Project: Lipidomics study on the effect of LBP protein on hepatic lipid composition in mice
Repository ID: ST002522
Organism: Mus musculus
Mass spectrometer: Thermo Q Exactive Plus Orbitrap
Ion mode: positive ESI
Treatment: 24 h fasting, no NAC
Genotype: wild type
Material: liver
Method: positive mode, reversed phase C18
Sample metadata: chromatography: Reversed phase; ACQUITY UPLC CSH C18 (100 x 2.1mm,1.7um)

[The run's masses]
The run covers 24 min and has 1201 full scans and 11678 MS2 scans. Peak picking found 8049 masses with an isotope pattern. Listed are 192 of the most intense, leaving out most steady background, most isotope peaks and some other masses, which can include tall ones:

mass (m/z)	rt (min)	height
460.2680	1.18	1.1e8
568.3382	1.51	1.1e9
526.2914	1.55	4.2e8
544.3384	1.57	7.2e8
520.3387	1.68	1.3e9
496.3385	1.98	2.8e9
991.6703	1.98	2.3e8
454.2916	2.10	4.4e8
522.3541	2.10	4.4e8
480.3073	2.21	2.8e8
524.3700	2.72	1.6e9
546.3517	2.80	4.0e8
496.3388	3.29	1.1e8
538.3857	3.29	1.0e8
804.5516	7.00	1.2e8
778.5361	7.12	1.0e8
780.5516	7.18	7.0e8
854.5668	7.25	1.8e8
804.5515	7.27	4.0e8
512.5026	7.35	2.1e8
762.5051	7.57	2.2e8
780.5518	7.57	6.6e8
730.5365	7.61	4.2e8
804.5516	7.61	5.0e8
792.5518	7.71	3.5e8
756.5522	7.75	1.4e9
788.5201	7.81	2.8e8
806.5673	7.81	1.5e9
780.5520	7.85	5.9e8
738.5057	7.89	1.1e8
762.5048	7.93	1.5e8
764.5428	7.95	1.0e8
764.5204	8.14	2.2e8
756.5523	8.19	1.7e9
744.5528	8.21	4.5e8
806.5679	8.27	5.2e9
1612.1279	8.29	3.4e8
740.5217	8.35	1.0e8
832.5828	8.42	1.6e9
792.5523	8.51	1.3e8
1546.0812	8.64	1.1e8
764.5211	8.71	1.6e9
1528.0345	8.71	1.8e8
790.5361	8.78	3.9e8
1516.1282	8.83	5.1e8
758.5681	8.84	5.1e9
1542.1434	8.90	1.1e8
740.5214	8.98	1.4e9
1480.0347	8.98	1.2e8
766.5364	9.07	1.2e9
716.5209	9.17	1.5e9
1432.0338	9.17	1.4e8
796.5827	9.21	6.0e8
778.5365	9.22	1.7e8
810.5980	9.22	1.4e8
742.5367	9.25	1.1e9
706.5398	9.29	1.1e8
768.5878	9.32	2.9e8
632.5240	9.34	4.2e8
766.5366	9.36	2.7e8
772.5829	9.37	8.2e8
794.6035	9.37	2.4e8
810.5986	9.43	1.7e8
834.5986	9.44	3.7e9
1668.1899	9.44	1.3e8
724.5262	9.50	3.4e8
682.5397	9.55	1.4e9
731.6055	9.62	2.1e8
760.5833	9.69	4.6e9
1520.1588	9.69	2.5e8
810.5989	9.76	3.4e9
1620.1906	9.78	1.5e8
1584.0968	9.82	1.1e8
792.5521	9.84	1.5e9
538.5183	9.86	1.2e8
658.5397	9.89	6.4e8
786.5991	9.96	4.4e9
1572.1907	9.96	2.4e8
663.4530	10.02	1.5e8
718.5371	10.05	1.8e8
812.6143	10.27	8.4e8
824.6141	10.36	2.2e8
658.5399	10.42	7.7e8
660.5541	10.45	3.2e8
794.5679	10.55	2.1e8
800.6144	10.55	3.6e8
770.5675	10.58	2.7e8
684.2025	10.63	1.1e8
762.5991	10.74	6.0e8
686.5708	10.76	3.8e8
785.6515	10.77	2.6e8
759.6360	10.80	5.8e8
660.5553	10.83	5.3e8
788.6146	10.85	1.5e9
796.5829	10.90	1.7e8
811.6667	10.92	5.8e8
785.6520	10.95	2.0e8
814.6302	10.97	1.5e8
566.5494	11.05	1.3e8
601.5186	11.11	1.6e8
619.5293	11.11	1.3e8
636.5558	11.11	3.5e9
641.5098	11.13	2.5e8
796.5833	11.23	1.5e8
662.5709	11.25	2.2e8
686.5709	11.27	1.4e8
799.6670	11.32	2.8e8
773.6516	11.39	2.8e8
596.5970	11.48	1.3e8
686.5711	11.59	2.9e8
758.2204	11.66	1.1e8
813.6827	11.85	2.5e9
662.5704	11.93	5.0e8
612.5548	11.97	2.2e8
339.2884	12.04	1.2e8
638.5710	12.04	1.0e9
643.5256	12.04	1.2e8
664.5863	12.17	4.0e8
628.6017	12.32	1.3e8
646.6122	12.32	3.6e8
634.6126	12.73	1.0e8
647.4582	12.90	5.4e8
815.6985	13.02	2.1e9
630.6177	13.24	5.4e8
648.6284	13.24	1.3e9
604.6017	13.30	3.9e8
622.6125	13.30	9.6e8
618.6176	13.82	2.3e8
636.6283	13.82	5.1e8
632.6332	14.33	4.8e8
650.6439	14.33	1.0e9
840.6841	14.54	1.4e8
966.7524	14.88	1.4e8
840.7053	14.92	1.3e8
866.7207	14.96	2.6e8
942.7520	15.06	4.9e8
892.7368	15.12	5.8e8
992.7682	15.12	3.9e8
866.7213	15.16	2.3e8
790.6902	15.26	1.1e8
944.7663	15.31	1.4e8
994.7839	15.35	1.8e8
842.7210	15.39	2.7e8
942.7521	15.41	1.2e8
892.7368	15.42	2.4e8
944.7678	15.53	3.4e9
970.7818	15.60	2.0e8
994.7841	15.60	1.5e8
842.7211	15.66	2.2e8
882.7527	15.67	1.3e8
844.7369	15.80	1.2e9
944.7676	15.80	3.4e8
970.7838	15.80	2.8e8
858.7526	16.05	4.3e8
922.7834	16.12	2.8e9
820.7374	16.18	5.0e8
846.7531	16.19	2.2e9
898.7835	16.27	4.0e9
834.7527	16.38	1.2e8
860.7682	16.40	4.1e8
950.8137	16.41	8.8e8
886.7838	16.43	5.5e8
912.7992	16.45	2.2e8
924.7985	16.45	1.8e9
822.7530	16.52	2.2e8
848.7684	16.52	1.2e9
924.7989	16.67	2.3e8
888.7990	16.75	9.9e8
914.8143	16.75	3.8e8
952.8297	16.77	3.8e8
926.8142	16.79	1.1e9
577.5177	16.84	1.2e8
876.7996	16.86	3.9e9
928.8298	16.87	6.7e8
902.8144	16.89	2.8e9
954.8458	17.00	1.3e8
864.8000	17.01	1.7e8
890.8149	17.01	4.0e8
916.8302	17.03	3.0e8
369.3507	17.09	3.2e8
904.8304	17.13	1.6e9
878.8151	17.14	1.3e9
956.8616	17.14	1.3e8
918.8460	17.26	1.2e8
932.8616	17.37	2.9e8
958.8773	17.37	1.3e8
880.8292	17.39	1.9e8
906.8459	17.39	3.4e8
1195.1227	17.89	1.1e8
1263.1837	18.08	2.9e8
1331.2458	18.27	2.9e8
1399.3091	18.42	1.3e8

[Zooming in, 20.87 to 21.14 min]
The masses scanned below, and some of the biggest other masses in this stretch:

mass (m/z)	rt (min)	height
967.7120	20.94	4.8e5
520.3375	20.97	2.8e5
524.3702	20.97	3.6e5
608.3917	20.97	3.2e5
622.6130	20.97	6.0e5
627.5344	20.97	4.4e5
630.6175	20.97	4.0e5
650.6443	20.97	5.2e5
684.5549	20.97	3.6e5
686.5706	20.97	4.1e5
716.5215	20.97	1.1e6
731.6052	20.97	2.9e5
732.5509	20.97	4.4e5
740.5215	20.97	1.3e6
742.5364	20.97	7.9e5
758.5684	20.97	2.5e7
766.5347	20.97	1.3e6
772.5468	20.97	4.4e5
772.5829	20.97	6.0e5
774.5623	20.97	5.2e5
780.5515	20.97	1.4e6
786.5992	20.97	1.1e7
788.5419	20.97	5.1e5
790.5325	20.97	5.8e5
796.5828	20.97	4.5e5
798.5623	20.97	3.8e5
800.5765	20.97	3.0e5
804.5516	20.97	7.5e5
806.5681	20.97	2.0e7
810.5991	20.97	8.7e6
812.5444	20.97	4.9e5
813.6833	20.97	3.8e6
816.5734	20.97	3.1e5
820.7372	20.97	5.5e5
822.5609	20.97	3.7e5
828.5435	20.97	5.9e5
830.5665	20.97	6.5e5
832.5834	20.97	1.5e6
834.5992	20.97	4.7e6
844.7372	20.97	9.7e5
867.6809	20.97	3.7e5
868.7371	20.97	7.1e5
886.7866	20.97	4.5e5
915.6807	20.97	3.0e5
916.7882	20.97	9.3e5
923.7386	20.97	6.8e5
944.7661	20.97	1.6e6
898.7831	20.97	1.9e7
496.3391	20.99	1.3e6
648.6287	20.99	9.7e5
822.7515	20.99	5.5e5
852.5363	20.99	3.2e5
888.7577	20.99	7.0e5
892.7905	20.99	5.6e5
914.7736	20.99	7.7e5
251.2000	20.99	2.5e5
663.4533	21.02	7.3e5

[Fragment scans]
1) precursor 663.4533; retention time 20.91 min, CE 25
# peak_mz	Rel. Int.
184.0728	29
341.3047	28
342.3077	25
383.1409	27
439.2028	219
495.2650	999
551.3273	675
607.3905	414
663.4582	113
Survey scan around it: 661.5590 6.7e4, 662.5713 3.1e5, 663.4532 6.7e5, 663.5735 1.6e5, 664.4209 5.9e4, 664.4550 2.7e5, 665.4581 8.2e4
Level 2: Tris(2,4-di-tert-butylphenyl)phosphate | C42H63O4P | [M+H]+ | CC(C)(C)c1ccc(OP(=O)(Oc2ccc(C(C)(C)C)cc2C(C)(C)C)Oc2ccc(C(C)(C)C)cc2C(C)(C)C)c(C(C)(C)C)c1.
Fragment ions:
- 383.1409 C22H24O4P+
- 439.2028 C26H32O4P+
- 495.2650 C30H40O4P+
- 551.3273 C34H48O4P+
- 607.3905 C38H56O4P+ (loss of C4H8)
- 663.4582 precursor

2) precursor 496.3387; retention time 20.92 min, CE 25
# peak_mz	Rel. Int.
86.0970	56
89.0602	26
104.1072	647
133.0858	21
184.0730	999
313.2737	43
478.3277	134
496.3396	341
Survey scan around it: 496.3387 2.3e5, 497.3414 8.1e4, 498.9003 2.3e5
Fragments are those of a lysophosphatidylcholine. Mass fits LPC 16:0, C24H50NO7P, as [M+H]+.
Fragment ions:
- 86.0970 C5H12N+
- 104.1072 C5H14NO+
- 184.0730 C5H15NO4P+
- 313.2737 C19H37O3+
- 496.3396 precursor

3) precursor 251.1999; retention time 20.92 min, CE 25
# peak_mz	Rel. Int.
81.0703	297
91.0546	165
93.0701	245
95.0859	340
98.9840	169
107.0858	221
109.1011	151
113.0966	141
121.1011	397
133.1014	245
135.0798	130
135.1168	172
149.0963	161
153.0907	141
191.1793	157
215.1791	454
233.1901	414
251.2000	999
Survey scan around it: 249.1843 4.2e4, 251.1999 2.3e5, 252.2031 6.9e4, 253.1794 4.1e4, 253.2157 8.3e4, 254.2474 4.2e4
Composition C16H27O2+; not identified further.
Fragment ions:
- 81.0703 C6H9+
- 91.0546 C7H7+
- 93.0701 C7H9+
- 95.0859 C7H11+
- 107.0858 C8H11+
- 109.1011 C8H13+
- 113.0966 C7H13O+
- 121.1011 C9H13+
- 133.1014 C10H13+
- 135.0798 C9H11O+
- 135.1168 C10H15+
- 149.0963 C10H13O+
- 153.0907 C9H13O2+ (loss of C7H14)
- 191.1793 C14H23+ (loss of C2H4O2)
- 215.1791 C16H23+ (loss of 2 H2O)
- 233.1901 C16H25O+ (loss of H2O)
- 251.2000 precursor

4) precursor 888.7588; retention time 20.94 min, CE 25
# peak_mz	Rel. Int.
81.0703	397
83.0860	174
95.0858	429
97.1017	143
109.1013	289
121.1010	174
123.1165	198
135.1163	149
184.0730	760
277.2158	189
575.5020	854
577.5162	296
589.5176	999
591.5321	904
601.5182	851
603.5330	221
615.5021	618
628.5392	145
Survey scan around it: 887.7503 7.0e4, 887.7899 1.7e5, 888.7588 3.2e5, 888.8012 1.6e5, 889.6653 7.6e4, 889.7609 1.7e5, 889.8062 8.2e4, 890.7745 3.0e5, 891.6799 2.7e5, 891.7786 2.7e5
By mass alone: 123.1165 C9H15+, 121.1010 C9H13+, 109.1013 C8H13+, 97.1017 C7H13+, 95.0858 C7H11+, 83.0860 C6H11+, 81.0703 C6H9+. No confident formula. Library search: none.

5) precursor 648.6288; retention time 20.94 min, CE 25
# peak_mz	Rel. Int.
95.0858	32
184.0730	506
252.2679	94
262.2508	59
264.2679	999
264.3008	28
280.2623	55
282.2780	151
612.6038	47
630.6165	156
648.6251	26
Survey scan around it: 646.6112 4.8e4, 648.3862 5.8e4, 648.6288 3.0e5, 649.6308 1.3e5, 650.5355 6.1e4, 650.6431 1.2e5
ceramide; Cer 18:1;O2/24:1; C42H81NO3; [M+H]+.
Fragment ions:
- 252.2679 C17H34N+
- 264.2679 C18H34N+
- 648.6251 precursor

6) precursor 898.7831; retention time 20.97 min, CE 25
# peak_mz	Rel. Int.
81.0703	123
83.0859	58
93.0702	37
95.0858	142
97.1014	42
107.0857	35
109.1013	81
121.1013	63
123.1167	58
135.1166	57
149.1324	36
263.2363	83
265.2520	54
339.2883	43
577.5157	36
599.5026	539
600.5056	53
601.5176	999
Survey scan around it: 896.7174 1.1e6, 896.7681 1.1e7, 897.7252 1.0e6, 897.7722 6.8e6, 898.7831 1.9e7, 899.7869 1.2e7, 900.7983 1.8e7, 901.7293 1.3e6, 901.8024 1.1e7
triacylglycerol; TG 54:5; C57H100O6; [M+NH4]+.
Fragment ions:
- 81.0703 C6H9+
- 83.0859 C6H11+
- 95.0858 C7H11+
- 97.1014 C7H13+
- 109.1013 C8H13+
- 121.1013 C9H13+
- 123.1167 C9H15+
- 135.1166 C10H15+
- 263.2363 C18H31O+
- 265.2520 C18H33O+
- 599.5026 C39H67O4+
- 601.5176 C39H69O4+

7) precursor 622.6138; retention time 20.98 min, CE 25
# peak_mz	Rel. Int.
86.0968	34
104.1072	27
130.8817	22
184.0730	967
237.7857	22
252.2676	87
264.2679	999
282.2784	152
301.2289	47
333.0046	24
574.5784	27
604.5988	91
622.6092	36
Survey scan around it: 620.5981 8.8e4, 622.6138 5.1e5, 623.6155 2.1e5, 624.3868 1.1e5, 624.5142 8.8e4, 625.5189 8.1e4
ceramide; Cer 18:1;O2/22:0; C40H79NO3; [M+H]+.
Fragment ions:
- 264.2679 C18H34N+
- 282.2784 C18H36NO+
- 622.6092 precursor

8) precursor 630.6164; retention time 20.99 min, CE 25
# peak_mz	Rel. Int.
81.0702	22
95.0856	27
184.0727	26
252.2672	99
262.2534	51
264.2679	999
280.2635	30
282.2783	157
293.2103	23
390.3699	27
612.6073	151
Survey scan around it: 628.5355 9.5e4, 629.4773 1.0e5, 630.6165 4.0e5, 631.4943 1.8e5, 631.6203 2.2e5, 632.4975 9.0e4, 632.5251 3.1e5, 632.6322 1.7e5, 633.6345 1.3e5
Appears at about the same time as scan 5, and together they fit one molecule, C42H81NO3, as [M+H]+ there and [M+H-H2O]+ here. That would make the ion C42H80NO2+.
Fragment ions:
- 262.2534 C18H32N+
- 264.2679 C18H34N+
- 612.6073 C42H78NO+ (loss of H2O)

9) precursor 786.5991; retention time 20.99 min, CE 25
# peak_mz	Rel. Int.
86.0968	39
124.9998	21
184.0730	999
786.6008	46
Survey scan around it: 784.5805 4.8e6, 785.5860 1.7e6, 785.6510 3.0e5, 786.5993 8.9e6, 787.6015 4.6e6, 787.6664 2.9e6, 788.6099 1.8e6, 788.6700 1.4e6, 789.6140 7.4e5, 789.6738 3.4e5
Composition C44H85NO8P+; not identified further. Class: Glycerophospholipids.
Fragment ions:
- 184.0730 C5H15NO4P+
- 786.6008 precursor

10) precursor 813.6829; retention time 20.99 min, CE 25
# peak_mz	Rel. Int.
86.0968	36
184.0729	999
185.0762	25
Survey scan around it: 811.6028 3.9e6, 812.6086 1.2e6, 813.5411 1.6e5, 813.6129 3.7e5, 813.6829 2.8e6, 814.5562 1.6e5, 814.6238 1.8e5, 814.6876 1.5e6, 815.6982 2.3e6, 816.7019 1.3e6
Lipid: SM 42:2;O2 (C47H93N2O6P, [M+H]+).
Fragment ions:
- 184.0729 C5H15NO4P+

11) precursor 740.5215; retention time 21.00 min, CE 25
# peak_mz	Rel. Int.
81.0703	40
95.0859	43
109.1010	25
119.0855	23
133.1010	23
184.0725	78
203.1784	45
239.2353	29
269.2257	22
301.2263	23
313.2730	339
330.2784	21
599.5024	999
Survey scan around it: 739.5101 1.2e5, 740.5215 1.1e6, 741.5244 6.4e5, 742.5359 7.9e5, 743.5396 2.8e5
Composition C41H75NO8P+; not identified further.
Fragment ions:
- 95.0859 C7H11+
- 313.2730 C19H37O3+
- 599.5024 C39H67O4+

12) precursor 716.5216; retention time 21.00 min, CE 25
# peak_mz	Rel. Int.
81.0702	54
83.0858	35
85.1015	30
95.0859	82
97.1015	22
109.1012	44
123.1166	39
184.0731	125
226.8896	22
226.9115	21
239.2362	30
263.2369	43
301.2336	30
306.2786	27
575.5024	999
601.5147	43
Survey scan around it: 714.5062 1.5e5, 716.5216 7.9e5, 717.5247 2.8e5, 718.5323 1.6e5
Composition C39H75NO8P+; not identified further.
Fragment ions:
- 81.0702 C6H9+
- 95.0859 C7H11+
- 109.1012 C8H13+
- 184.0731 C5H15NO4P+
- 263.2369 C18H31O+
- 575.5024 C37H67O4+

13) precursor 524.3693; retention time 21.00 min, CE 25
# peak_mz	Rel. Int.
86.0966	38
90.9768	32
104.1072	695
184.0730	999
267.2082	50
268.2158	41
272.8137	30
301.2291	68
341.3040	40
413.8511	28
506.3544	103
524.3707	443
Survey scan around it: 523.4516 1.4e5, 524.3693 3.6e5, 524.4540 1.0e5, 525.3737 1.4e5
LPC 18:0, C26H54NO7P, [M+H]+; lysophosphatidylcholine by its class-specific fragments.
Fragment ions:
- 104.1072 C5H14NO+
- 184.0730 C5H15NO4P+
- 267.2082 C13H32O3P+
- 341.3040 C21H41O3+
- 524.3707 precursor

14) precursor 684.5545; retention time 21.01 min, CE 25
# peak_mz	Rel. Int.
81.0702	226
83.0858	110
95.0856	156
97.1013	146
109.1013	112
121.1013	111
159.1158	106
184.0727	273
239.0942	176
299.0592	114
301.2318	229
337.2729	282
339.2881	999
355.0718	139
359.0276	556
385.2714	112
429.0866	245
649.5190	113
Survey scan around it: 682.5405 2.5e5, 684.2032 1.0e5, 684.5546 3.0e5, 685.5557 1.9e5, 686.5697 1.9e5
Composition C43H74NO5+; not identified further.

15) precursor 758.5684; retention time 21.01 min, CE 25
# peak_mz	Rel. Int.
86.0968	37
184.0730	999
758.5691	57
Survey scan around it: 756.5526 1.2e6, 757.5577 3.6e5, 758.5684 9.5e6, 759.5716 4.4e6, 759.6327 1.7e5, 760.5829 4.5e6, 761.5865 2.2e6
Lipid PC 34:2 (C42H80NO8P, [M+H]+); chains and positions are not fixed.
Fragment ions:
- 184.0730 C5H15NO4P+
- 758.5691 precursor

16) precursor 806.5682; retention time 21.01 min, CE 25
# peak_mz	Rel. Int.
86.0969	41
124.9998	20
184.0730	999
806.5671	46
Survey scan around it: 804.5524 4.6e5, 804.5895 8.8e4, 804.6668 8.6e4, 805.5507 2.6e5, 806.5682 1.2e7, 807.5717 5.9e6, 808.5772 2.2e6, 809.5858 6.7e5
Lipid PC 38:6 (C46H80NO8P, [M+H]+); chains and positions are not fixed.
Fragment ions:
- 86.0969 C5H12N+
- 184.0730 C5H15NO4P+
- 806.5671 precursor

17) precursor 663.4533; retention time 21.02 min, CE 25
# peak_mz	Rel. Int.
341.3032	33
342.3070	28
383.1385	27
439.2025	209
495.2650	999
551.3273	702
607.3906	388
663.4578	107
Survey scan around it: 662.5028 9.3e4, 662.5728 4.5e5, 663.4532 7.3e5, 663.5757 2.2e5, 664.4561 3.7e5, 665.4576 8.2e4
[M+H]+, C42H63O4P, CC(C)(C)c1ccc(OP(=O)(Oc2ccc(C(C)(C)C)cc2C(C)(C)C)Oc2ccc(C(C)(C)C)cc2C(C)(C)C)c(C(C)(C)C)c1, Tris(2,4-di-tert-butylphenyl)phosphate [level 2].
Fragment ions:
- 439.2025 C26H32O4P+
- 495.2650 C30H40O4P+
- 551.3273 C34H48O4P+
- 607.3906 C38H56O4P+ (loss of C4H8)
- 663.4578 precursor

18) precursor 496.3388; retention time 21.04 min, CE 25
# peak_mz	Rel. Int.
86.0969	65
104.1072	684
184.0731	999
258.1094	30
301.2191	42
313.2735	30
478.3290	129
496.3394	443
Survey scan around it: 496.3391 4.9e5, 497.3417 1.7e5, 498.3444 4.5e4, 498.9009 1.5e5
Lipid: LPC 16:0 (C24H50NO7P, [M+H]+).
Fragment ions:
- 86.0969 C5H12N+
- 104.1072 C5H14NO+
- 184.0731 C5H15NO4P+
- 478.3290 C24H49NO6P+ (loss of H2O)
- 496.3394 precursor

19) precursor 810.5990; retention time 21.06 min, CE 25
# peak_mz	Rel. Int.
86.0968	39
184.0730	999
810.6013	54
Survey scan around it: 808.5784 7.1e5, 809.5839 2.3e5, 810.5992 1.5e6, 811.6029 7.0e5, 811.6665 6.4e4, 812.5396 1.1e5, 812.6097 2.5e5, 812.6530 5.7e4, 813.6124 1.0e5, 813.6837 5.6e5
Ion C46H85NO8P+, likely [M+H]+ of C46H84NO8P; structure open. Class: Glycerophospholipids.
Fragment ions:
- 184.0730 C5H15NO4P+
- 810.6013 precursor

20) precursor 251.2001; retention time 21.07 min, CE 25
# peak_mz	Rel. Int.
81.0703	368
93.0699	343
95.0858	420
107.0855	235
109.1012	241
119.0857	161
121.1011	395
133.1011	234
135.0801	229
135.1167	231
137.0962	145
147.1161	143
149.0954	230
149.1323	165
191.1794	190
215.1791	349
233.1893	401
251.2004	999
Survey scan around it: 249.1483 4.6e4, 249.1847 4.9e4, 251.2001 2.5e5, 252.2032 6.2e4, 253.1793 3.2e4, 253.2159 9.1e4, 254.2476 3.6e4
Composition C16H27O2+; not identified further.
Fragment ions:
- 81.0703 C6H9+
- 93.0699 C7H9+
- 95.0858 C7H11+
- 107.0855 C8H11+
- 109.1012 C8H13+
- 119.0857 C9H11+
- 121.1011 C9H13+
- 133.1011 C10H13+
- 135.0801 C9H11O+
- 135.1167 C10H15+
- 137.0962 C9H13O+
- 147.1161 C11H15+
- 149.0954 C10H13O+
- 149.1323 C11H17+
- 191.1794 C14H23+ (loss of C2H4O2)
- 215.1791 C16H23+ (loss of 2 H2O)
- 251.2004 precursor

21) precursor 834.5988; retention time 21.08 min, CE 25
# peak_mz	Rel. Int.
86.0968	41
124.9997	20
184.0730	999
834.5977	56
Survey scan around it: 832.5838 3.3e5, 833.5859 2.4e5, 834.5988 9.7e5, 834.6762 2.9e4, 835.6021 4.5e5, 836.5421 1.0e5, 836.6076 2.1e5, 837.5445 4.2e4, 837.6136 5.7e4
Ion C48H85NO8P+, likely [M+H]+ of C48H84NO8P; structure open.
Fragment ions:
- 86.0968 C5H12N+
- 184.0730 C5H15NO4P+
- 834.5977 precursor

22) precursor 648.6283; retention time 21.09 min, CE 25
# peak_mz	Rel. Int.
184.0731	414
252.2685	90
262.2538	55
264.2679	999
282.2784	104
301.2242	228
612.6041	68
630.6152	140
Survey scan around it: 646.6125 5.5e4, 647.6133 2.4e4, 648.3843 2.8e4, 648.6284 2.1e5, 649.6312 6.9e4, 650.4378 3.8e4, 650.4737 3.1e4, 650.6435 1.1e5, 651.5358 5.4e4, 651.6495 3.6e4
Fragments are those of a ceramide. Mass fits Cer 18:1;O2/24:1, C42H81NO3, as [M+H]+.
Fragment ions:
- 252.2685 C17H34N+
- 262.2538 C18H32N+
- 264.2679 C18H34N+
- 282.2784 C18H36NO+

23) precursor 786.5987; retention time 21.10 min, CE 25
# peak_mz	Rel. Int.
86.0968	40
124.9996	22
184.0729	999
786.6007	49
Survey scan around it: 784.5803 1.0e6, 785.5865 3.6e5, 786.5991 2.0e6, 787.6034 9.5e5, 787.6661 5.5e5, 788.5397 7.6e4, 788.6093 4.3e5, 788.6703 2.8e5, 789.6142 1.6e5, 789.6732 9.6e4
Composition C44H85NO8P+; not identified further.
Fragment ions:
- 184.0729 C5H15NO4P+
- 786.6007 precursor

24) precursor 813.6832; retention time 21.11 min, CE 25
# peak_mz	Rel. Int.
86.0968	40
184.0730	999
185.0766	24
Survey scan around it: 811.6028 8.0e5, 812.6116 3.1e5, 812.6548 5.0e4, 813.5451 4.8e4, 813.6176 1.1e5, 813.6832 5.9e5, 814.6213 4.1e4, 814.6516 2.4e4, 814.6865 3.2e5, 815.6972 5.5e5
sphingomyelin; SM 42:2;O2; C47H93N2O6P; [M+H]+.
Fragment ions:
- 184.0730 C5H15NO4P+

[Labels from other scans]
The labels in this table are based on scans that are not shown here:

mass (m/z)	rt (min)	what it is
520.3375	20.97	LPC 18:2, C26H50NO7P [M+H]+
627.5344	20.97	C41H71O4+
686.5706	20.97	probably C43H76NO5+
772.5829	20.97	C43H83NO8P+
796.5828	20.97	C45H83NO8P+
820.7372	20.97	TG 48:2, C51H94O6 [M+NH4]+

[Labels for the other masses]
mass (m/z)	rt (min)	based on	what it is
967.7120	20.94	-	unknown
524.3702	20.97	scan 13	LPC 18:0, C26H54NO7P [M+H]+
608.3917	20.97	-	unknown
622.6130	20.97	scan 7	Cer 18:1;O2/22:0, C40H79NO3 [M+H]+
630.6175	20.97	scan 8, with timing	probably [M+H-H2O]+ of the molecule that gives 648.6287 (Cer 18:1;O2/24:1)
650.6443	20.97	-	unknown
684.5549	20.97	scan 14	probably C43H74NO5+
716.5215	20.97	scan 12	C39H75NO8P+
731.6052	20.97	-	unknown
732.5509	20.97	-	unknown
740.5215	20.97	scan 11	C41H75NO8P+
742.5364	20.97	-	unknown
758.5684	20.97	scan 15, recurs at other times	PC 34:2, C42H80NO8P [M+H]+ (perhaps background, or a peak's tail)
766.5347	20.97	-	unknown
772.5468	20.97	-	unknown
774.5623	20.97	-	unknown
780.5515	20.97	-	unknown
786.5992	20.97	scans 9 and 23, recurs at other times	C44H85NO8P+ (perhaps background, or a peak's tail)
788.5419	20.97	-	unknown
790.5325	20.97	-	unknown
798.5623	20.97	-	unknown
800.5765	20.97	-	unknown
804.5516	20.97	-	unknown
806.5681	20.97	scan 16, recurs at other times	PC 38:6, C46H80NO8P [M+H]+ (perhaps background, or a peak's tail)
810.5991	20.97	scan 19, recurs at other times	probably C46H84NO8P [M+H]+ (perhaps background, or a peak's tail)
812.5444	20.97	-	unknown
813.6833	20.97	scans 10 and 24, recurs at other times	SM 42:2;O2, C47H93N2O6P [M+H]+ (perhaps background, or a peak's tail)
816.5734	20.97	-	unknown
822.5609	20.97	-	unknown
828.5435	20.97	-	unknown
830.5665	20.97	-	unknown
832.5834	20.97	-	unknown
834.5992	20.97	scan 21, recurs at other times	probably C48H84NO8P [M+H]+ (perhaps background, or a peak's tail)
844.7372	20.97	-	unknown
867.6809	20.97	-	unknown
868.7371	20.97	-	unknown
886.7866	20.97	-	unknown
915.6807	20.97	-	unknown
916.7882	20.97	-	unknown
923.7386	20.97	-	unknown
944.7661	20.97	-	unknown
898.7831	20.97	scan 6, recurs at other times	TG 54:5, C57H100O6 [M+NH4]+ (perhaps background, or a peak's tail)
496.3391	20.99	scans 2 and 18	LPC 16:0, C24H50NO7P [M+H]+
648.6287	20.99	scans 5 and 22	Cer 18:1;O2/24:1, C42H81NO3 [M+H]+
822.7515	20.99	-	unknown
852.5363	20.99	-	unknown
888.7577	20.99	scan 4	unknown
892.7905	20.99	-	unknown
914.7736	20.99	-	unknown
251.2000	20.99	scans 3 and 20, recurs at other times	C16H27O2+ (perhaps background, or a peak's tail)
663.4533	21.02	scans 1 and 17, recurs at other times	putatively Tris(2,4-di-tert-butylphenyl)phosphate, C42H63O4P [M+H]+, usually a lab contaminant (perhaps background, or a peak's tail)

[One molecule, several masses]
- At 20.99 min, 2 masses probably come from one molecule, Cer 18:1;O2/24:1 (C42H81NO3): 648.6287 [M+H]+ and 630.6175 [M+H-H2O]+.